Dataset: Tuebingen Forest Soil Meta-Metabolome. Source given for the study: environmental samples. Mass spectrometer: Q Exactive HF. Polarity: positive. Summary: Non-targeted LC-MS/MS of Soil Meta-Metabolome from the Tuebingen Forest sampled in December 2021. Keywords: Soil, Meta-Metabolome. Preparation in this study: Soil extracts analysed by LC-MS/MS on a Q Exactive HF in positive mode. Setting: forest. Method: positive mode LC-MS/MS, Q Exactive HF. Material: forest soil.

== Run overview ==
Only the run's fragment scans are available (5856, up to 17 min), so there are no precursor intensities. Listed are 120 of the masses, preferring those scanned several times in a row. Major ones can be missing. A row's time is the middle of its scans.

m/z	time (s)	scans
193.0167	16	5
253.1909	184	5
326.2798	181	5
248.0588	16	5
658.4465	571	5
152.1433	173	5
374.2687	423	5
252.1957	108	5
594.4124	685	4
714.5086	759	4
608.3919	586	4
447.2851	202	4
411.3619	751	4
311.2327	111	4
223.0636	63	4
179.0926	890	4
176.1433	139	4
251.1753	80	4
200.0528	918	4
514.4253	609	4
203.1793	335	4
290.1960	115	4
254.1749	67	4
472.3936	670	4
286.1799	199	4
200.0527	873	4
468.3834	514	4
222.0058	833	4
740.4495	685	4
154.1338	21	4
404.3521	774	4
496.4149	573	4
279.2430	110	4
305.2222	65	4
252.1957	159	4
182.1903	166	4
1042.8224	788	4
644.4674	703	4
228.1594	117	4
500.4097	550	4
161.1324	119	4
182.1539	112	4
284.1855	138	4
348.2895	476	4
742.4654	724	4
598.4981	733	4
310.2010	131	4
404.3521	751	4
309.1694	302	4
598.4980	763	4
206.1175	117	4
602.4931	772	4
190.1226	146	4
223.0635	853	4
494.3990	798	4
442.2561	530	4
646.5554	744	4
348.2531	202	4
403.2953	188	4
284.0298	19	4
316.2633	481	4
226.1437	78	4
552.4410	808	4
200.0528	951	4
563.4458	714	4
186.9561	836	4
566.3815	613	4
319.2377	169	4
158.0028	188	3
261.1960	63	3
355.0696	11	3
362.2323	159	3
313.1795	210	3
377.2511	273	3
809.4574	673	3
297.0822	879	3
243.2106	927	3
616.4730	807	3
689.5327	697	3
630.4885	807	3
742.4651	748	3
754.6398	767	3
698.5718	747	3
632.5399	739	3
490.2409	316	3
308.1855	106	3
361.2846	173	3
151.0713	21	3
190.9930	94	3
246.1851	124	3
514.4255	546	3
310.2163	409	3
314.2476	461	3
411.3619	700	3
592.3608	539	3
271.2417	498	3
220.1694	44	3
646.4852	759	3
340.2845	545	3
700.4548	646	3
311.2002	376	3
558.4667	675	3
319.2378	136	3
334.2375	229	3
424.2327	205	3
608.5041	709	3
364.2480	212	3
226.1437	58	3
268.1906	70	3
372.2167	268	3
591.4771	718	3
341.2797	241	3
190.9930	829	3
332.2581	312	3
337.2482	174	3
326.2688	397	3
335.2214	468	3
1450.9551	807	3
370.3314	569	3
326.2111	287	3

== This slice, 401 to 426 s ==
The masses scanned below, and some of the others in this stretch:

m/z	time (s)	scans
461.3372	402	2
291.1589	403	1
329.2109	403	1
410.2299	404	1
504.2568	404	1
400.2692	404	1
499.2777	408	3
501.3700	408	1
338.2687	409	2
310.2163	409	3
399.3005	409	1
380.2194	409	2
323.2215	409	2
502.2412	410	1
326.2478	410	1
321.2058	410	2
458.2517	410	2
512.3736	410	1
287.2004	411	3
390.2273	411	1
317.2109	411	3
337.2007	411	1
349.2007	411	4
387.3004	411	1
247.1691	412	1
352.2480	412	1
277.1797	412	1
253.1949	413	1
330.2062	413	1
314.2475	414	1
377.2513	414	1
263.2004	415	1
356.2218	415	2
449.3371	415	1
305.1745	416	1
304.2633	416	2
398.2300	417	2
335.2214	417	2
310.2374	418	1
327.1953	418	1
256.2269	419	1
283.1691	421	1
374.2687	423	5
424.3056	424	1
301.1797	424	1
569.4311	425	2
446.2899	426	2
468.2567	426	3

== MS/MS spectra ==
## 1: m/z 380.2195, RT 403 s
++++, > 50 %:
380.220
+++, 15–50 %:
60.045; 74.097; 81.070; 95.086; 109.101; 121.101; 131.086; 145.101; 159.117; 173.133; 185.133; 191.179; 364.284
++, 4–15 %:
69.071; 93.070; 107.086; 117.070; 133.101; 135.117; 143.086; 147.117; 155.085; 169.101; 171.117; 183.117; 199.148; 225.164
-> C22H31NNaO3+; most likely C22H31NO3 as [M+Na]+. No structure assigned. Another ion of the same compound would help confirm this. Estimated probability 0.86.
Peak formulas, by exact mass: 380.220 C22H31NNaO3+ (precursor) | 225.164 C17H21+ | 199.148 C15H19+ | 191.179 C14H23+ | 183.117 C14H15+ | 169.101 C13H13+ | 155.085 C12H11+ | 143.086 C11H11+ | 117.070 C9H9+ | 109.101 C8H13+ | 107.086 C8H11+ | 95.086 C7H11+ | 93.070 C7H9+ | 81.070 C6H9+ | 74.097 C4H12N+ | 69.071 C5H9+ | 60.045 C2H6NO+

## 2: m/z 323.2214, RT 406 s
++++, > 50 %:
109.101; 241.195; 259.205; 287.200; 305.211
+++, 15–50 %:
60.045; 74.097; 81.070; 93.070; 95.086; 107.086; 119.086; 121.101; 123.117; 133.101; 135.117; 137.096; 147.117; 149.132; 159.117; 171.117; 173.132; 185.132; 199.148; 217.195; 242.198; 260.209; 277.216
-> C19H31O4+; most likely C19H30O4 as [M+H]+. No structure assigned. Estimated probability 0.86.
Peak formulas, by exact mass: 305.211 C19H29O3+ loss of H2O | 287.200 C19H27O2+ loss of 2 H2O | 277.216 C18H29O2+ loss of CH2O2 | 259.205 C18H27O+ loss of CH2O2 + H2O | 241.195 C18H25+ | 217.195 C16H25+ | 137.096 C9H13O+ | 119.086 C9H11+ | 109.101 C8H13+ | 107.086 C8H11+ | 95.086 C7H11+ | 93.070 C7H9+ | 81.070 C6H9+

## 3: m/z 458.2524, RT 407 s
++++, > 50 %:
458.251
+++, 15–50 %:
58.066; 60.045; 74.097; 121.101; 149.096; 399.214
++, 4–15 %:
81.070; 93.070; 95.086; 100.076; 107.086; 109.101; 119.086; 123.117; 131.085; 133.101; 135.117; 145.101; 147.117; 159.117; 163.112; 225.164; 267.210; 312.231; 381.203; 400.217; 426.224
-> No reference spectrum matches. No confident formula. Fragments with one fitting formula: 163.112 C11H15O+, 149.096 C10H13O+, 119.086 C9H11+, 109.101 C8H13+, 107.086 C8H11+, 100.076 C5H10NO+, 95.086 C7H11+, 93.070 C7H9+, 81.070 C6H9+, 74.097 C4H12N+.

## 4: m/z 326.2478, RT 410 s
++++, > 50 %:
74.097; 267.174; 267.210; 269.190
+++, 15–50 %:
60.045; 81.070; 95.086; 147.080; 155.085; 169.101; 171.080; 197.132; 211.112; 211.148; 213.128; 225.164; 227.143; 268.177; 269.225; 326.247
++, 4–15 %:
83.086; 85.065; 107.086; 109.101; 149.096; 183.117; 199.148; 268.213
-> Best ion formula, uncertain: C22H32NO+. Estimated probability 0.81.
Peak formulas, by exact mass: 326.247 C22H32NO+ (precursor) | 269.190 C19H25O+ loss of C3H7N | 267.210 C20H27+ loss of C2H5NO | 267.174 C19H23O+ loss of C3H9N | 227.143 C16H19O+ loss of C6H13N | 225.164 C17H21+ | 213.128 C15H17O+ | 211.148 C16H19+ | 211.112 C15H15O+ | 199.148 C15H19+ | 197.132 C15H17+ | 183.117 C14H15+ | 171.080 C12H11O+ | 169.101 C13H13+ | 155.085 C12H11+ | 149.096 C10H13O+ | 147.080 C10H11O+ | 109.101 C8H13+ | 107.086 C8H11+ | 95.086 C7H11+ | 85.065 C5H9O+ | 83.086 C6H11+ | 81.070 C6H9+ | 74.097 C4H12N+ | 60.045 C2H6NO+

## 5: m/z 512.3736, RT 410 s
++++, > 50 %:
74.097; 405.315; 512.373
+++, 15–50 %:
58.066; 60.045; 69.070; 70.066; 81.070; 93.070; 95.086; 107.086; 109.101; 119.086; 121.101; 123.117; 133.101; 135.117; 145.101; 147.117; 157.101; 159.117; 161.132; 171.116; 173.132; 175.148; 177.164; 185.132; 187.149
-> Ion formula C32H50NO4+; adduct and structure open. Estimated probability 0.99.
Peak formulas, by exact mass: 512.373 C32H50NO4+ (precursor) | 405.315 C29H41O+ | 187.149 C14H19+ | 177.164 C13H21+ | 175.148 C13H19+ | 119.086 C9H11+ | 109.101 C8H13+ | 107.086 C8H11+ | 95.086 C7H11+ | 93.070 C7H9+ | 81.070 C6H9+ | 74.097 C4H12N+ | 70.066 C4H8N+ | 69.070 C5H9+ | 60.045 C2H6NO+ | 58.066 C3H8N+

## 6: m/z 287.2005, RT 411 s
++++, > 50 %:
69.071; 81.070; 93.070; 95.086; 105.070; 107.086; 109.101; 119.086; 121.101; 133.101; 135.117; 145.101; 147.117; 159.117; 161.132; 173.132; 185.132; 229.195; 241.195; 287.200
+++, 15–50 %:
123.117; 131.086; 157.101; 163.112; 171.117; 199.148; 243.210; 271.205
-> Ion formula C19H27O2+; adduct and structure open. Estimated probability 1.00.
Peak formulas, by exact mass: 287.200 C19H27O2+ (precursor) | 243.210 C18H27+ loss of CO2 | 241.195 C18H25+ loss of CH2O2 | 229.195 C17H25+ loss of C2H2O2 | 199.148 C15H19+ loss of C4H8O2 | 163.112 C11H15O+ | 119.086 C9H11+ | 109.101 C8H13+ | 107.086 C8H11+ | 105.070 C8H9+ | 95.086 C7H11+ | 93.070 C7H9+ | 81.070 C6H9+ | 69.071 C5H9+

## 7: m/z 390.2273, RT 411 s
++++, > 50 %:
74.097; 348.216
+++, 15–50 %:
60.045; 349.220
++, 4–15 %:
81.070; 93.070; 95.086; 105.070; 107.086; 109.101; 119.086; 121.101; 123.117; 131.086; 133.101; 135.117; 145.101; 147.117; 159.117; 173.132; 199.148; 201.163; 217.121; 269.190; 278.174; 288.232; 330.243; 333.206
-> Best ion formula, uncertain: C22H32NO5+. Another ion of the same compound would help confirm this. Estimated probability 0.85.
Peak formulas, by exact mass: 348.216 C20H30NO4+ loss of C2H2O | 333.206 C20H29O4+ loss of C2H3NO | 288.232 C19H30NO+ | 278.174 C16H24NO3+ | 269.190 C19H25O+ | 201.163 C15H21+ | 199.148 C15H19+ | 119.086 C9H11+ | 109.101 C8H13+ | 107.086 C8H11+ | 105.070 C8H9+ | 95.086 C7H11+ | 93.070 C7H9+ | 81.070 C6H9+ | 74.097 C4H12N+ | 60.045 C2H6NO+

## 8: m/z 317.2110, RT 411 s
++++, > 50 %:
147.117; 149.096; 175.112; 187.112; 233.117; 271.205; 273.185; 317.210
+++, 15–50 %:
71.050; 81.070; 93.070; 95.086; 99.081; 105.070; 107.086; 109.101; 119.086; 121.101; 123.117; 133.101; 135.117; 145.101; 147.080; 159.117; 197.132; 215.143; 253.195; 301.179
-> Ion formula C20H29O3+; adduct and structure open. Estimated probability 1.00.
Peak formulas, by exact mass: 317.210 C20H29O3+ (precursor) | 273.185 C18H25O2+ loss of C2H4O | 253.195 C19H25+ loss of CH2O2 + H2O | 233.117 C14H17O3+ loss of C6H12 | 215.143 C15H19O+ | 197.132 C15H17+ | 187.112 C13H15O+ | 175.112 C12H15O+ | 149.096 C10H13O+ | 147.080 C10H11O+ | 119.086 C9H11+ | 109.101 C8H13+ | 107.086 C8H11+ | 105.070 C8H9+ | 99.081 C6H11O+ | 95.086 C7H11+ | 93.070 C7H9+ | 81.070 C6H9+ | 71.050 C4H7O+

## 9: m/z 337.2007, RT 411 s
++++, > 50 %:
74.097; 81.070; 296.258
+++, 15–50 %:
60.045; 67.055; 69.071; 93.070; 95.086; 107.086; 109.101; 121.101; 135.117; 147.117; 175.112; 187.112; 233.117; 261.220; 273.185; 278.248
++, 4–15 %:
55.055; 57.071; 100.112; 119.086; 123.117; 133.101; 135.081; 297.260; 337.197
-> Ion formula C19H29O5+; adduct and structure open. Another ion of the same compound would help confirm this. Estimated probability 0.97.
Peak formulas, by exact mass: 273.185 C18H25O2+ loss of CH2O2 + H2O | 233.117 C14H17O3+ | 187.112 C13H15O+ | 175.112 C12H15O+ | 135.081 C9H11O+ | 119.086 C9H11+ | 109.101 C8H13+ | 107.086 C8H11+ | 95.086 C7H11+ | 93.070 C7H9+ | 81.070 C6H9+ | 69.071 C5H9+ | 67.055 C5H7+ | 57.071 C4H9+ | 55.055 C4H7+

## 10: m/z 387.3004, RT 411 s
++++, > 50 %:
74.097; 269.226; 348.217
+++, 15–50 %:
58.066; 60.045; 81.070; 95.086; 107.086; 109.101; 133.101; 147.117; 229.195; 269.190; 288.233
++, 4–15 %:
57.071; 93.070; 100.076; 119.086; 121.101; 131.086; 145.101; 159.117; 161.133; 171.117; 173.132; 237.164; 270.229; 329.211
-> Ion formula C24H39N2O2+; adduct and structure open. Another ion of the same compound would help confirm this. Estimated probability 0.96.
Peak formulas, by exact mass: 288.233 C19H30NO+ loss of C5H9NO | 269.226 C20H29+ | 269.190 C19H25O+ | 229.195 C17H25+ | 119.086 C9H11+ | 109.101 C8H13+ | 107.086 C8H11+ | 100.076 C5H10NO+ | 95.086 C7H11+ | 93.070 C7H9+ | 81.070 C6H9+ | 74.097 C4H12N+ | 60.045 C2H6NO+ | 58.066 C3H8N+ | 57.071 C4H9+

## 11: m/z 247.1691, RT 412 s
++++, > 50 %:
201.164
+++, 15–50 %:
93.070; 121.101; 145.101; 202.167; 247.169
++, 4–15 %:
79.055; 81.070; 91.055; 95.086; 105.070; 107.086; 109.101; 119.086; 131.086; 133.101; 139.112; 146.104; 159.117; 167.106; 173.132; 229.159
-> Ion formula C16H23O2+; adduct and structure open. Estimated probability 1.00.
Peak formulas, by exact mass: 247.169 C16H23O2+ (precursor) | 229.159 C16H21O+ loss of H2O | 201.164 C15H21+ loss of CH2O2 | 167.106 C10H15O2+ loss of C6H8 | 139.112 C9H15O+ | 119.086 C9H11+ | 109.101 C8H13+ | 107.086 C8H11+ | 105.070 C8H9+ | 95.086 C7H11+ | 93.070 C7H9+ | 91.055 C7H7+ | 81.070 C6H9+ | 79.055 C6H7+

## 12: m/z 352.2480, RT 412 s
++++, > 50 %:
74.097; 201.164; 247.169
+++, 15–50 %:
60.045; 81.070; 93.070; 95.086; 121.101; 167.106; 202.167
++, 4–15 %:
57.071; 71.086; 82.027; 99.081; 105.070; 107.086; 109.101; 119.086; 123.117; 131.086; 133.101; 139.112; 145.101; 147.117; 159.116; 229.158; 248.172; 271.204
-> Ion formula C20H34NO4+; adduct and structure open. Estimated probability 1.00.
Peak formulas, by exact mass: 247.169 C16H23O2+ | 201.164 C15H21+ | 167.106 C10H15O2+ | 139.112 C9H15O+ | 119.086 C9H11+ | 109.101 C8H13+ | 107.086 C8H11+ | 105.070 C8H9+ | 99.081 C6H11O+ | 95.086 C7H11+ | 93.070 C7H9+ | 81.070 C6H9+ | 71.086 C5H11+ | 57.071 C4H9+

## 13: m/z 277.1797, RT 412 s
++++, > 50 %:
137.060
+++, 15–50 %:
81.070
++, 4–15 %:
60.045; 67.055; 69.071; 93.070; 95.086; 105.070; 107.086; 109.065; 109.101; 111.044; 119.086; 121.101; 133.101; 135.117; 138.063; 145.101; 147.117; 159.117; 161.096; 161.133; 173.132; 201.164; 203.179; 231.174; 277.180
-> Ion formula C17H25O3+; adduct and structure open. Estimated probability 1.00.
Peak formulas, by exact mass: 277.180 C17H25O3+ (precursor) | 231.174 C16H23O+ loss of CH2O2 | 203.179 C15H23+ loss of C2H2O3 | 201.164 C15H21+ loss of C2H4O3 | 161.096 C11H13O+ | 137.060 C8H9O2+ | 119.086 C9H11+ | 111.044 C6H7O2+ | 109.101 C8H13+ | 109.065 C7H9O+ | 107.086 C8H11+ | 105.070 C8H9+ | 95.086 C7H11+ | 93.070 C7H9+ | 81.070 C6H9+ | 69.071 C5H9+ | 67.055 C5H7+

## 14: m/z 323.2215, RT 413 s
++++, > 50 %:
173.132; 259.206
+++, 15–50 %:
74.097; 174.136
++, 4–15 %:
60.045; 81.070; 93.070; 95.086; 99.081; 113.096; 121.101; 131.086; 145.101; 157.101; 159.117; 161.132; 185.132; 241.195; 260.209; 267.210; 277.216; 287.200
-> C19H31O4+; most likely C19H30O4 as [M+H]+. No structure assigned. Estimated probability 0.80.
Peak formulas, by exact mass: 287.200 C19H27O2+ loss of 2 H2O | 277.216 C18H29O2+ loss of CH2O2 | 259.206 C18H27O+ loss of CH2O2 + H2O | 241.195 C18H25+ | 113.096 C7H13O+ | 99.081 C6H11O+ | 95.086 C7H11+ | 93.070 C7H9+ | 81.070 C6H9+

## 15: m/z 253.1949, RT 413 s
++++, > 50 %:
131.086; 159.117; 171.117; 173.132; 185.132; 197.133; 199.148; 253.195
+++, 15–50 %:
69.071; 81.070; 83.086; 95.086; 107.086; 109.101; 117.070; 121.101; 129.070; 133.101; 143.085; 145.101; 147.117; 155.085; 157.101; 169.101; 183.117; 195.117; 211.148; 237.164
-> Ion formula C19H25+; adduct and structure open. Estimated probability 1.00.
Peak formulas, by exact mass: 253.195 C19H25+ (precursor) | 237.164 C18H21+ loss of CH4 | 211.148 C16H19+ loss of C3H6 | 199.148 C15H19+ loss of C4H6 | 197.133 C15H17+ loss of C4H8 | 195.117 C15H15+ loss of C4H10 | 183.117 C14H15+ loss of C5H10 | 169.101 C13H13+ loss of C6H12 | 155.085 C12H11+ loss of C7H14 | 143.085 C11H11+ | 129.070 C10H9+ | 117.070 C9H9+ | 109.101 C8H13+ | 107.086 C8H11+ | 95.086 C7H11+ | 83.086 C6H11+ | 81.070 C6H9+ | 69.071 C5H9+

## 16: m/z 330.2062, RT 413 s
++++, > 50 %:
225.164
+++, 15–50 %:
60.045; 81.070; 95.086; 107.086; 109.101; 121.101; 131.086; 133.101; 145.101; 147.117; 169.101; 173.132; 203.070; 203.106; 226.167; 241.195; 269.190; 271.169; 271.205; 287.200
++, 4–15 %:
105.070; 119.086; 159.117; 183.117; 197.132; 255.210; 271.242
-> Ion formula C20H28NO3+; adduct and structure open. Estimated probability 0.99.
Peak formulas, by exact mass: 287.200 C19H27O2+ loss of HNCO | 271.205 C19H27O+ loss of CHNO2 | 271.169 C18H23O2+ loss of C2H5NO | 269.190 C19H25O+ loss of CH3NO2 | 255.210 C19H27+ loss of CHNO3 | 241.195 C18H25+ loss of C2H3NO3 | 225.164 C17H21+ | 203.070 C12H11O3+ | 197.132 C15H17+ | 183.117 C14H15+ | 169.101 C13H13+ | 119.086 C9H11+ | 109.101 C8H13+ | 107.086 C8H11+ | 105.070 C8H9+ | 95.086 C7H11+ | 81.070 C6H9+

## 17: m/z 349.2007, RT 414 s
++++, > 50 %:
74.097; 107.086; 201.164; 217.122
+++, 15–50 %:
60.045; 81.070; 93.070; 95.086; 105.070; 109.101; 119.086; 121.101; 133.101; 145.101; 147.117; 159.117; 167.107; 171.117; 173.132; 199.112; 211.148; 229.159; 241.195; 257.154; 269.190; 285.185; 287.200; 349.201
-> C20H29O5+; most likely C20H28O5 as [M+H]+. No structure assigned. Estimated probability 0.74.
Peak formulas, by exact mass: 349.201 C20H29O5+ (precursor) | 287.200 C19H27O2+ loss of CH2O3 | 285.185 C19H25O2+ loss of CH2O2 + H2O | 269.190 C19H25O+ loss of CH4O4 | 257.154 C17H21O2+ loss of C3H8O3 | 241.195 C18H25+ | 229.159 C16H21O+ | 217.122 C14H17O2+ | 211.148 C16H19+ | 201.164 C15H21+ | 199.112 C14H15O+ | 167.107 C10H15O2+ | 119.086 C9H11+ | 109.101 C8H13+ | 107.086 C8H11+ | 105.070 C8H9+ | 95.086 C7H11+ | 93.070 C7H9+ | 81.070 C6H9+

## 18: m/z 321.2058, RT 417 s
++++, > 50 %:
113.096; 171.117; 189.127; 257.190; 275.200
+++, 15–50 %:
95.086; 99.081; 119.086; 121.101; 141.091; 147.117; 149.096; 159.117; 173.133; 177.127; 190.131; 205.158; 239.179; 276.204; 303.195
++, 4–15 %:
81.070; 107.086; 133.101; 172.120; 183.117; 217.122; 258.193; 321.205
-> C19H29O4+; most likely C19H28O4 as [M+H]+. No structure assigned. Estimated probability 0.87.
Peak formulas, by exact mass: 321.205 C19H29O4+ (precursor) | 303.195 C19H27O3+ loss of H2O | 275.200 C18H27O2+ loss of CH2O2 | 257.190 C18H25O+ loss of CH2O2 + H2O | 239.179 C18H23+ | 217.122 C14H17O2+ | 205.158 C14H21O+ | 189.127 C13H17O+ | 177.127 C12H17O+ | 149.096 C10H13O+ | 141.091 C8H13O2+ | 119.086 C9H11+ | 113.096 C7H13O+ | 107.086 C8H11+ | 99.081 C6H11O+ | 95.086 C7H11+ | 81.070 C6H9+

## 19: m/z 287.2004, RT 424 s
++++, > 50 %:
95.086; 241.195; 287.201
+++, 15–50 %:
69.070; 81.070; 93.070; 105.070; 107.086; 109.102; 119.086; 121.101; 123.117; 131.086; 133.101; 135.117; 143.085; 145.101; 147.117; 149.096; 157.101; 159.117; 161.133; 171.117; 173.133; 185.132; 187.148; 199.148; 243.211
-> Ion formula C19H27O2+; adduct and structure open. Estimated probability 1.00.
Peak formulas, by exact mass: 287.201 C19H27O2+ (precursor) | 243.211 C18H27+ loss of CO2 | 241.195 C18H25+ loss of CH2O2 | 199.148 C15H19+ loss of C4H8O2 | 187.148 C14H19+ | 149.096 C10H13O+ | 143.085 C11H11+ | 119.086 C9H11+ | 109.102 C8H13+ | 107.086 C8H11+ | 105.070 C8H9+ | 95.086 C7H11+ | 93.070 C7H9+ | 81.070 C6H9+ | 69.070 C5H9+

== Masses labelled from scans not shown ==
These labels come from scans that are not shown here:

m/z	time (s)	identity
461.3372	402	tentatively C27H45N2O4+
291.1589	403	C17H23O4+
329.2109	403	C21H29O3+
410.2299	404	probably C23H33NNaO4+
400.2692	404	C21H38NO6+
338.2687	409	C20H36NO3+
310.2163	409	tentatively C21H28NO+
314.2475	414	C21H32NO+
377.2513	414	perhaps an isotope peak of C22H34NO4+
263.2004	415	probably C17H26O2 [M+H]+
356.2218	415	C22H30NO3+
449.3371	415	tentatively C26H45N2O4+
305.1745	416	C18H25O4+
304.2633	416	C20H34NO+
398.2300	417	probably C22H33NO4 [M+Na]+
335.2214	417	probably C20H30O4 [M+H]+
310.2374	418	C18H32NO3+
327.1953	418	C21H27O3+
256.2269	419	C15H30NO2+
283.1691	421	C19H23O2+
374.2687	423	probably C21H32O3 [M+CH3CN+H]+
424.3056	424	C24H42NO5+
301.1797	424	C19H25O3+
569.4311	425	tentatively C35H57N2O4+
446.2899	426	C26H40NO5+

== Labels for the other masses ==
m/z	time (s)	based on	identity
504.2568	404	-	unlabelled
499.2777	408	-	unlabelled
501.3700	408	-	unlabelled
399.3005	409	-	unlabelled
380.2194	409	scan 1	probably C22H31NO3 [M+Na]+
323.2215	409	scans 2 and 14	probably C19H30O4 [M+H]+
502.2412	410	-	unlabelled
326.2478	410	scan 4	tentatively C22H32NO+
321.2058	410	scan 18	probably C19H28O4 [M+H]+
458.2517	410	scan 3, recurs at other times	unlabelled (perhaps background, or a peak's tail)
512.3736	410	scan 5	C32H50NO4+
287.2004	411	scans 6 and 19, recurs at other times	C19H27O2+ (perhaps background, or a peak's tail)
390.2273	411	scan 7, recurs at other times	tentatively C22H32NO5+ (perhaps background, or a peak's tail)
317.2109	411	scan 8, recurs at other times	C20H29O3+ (perhaps background, or a peak's tail)
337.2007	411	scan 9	probably C19H29O5+
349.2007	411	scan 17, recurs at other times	probably C20H28O5 [M+H]+ (perhaps background, or a peak's tail)
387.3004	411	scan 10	probably C24H39N2O2+
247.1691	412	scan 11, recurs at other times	C16H23O2+ (perhaps background, or a peak's tail)
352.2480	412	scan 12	C20H34NO4+
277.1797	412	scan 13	C17H25O3+
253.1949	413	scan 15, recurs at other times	C19H25+ (perhaps background, or a peak's tail)
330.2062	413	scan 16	C20H28NO3+
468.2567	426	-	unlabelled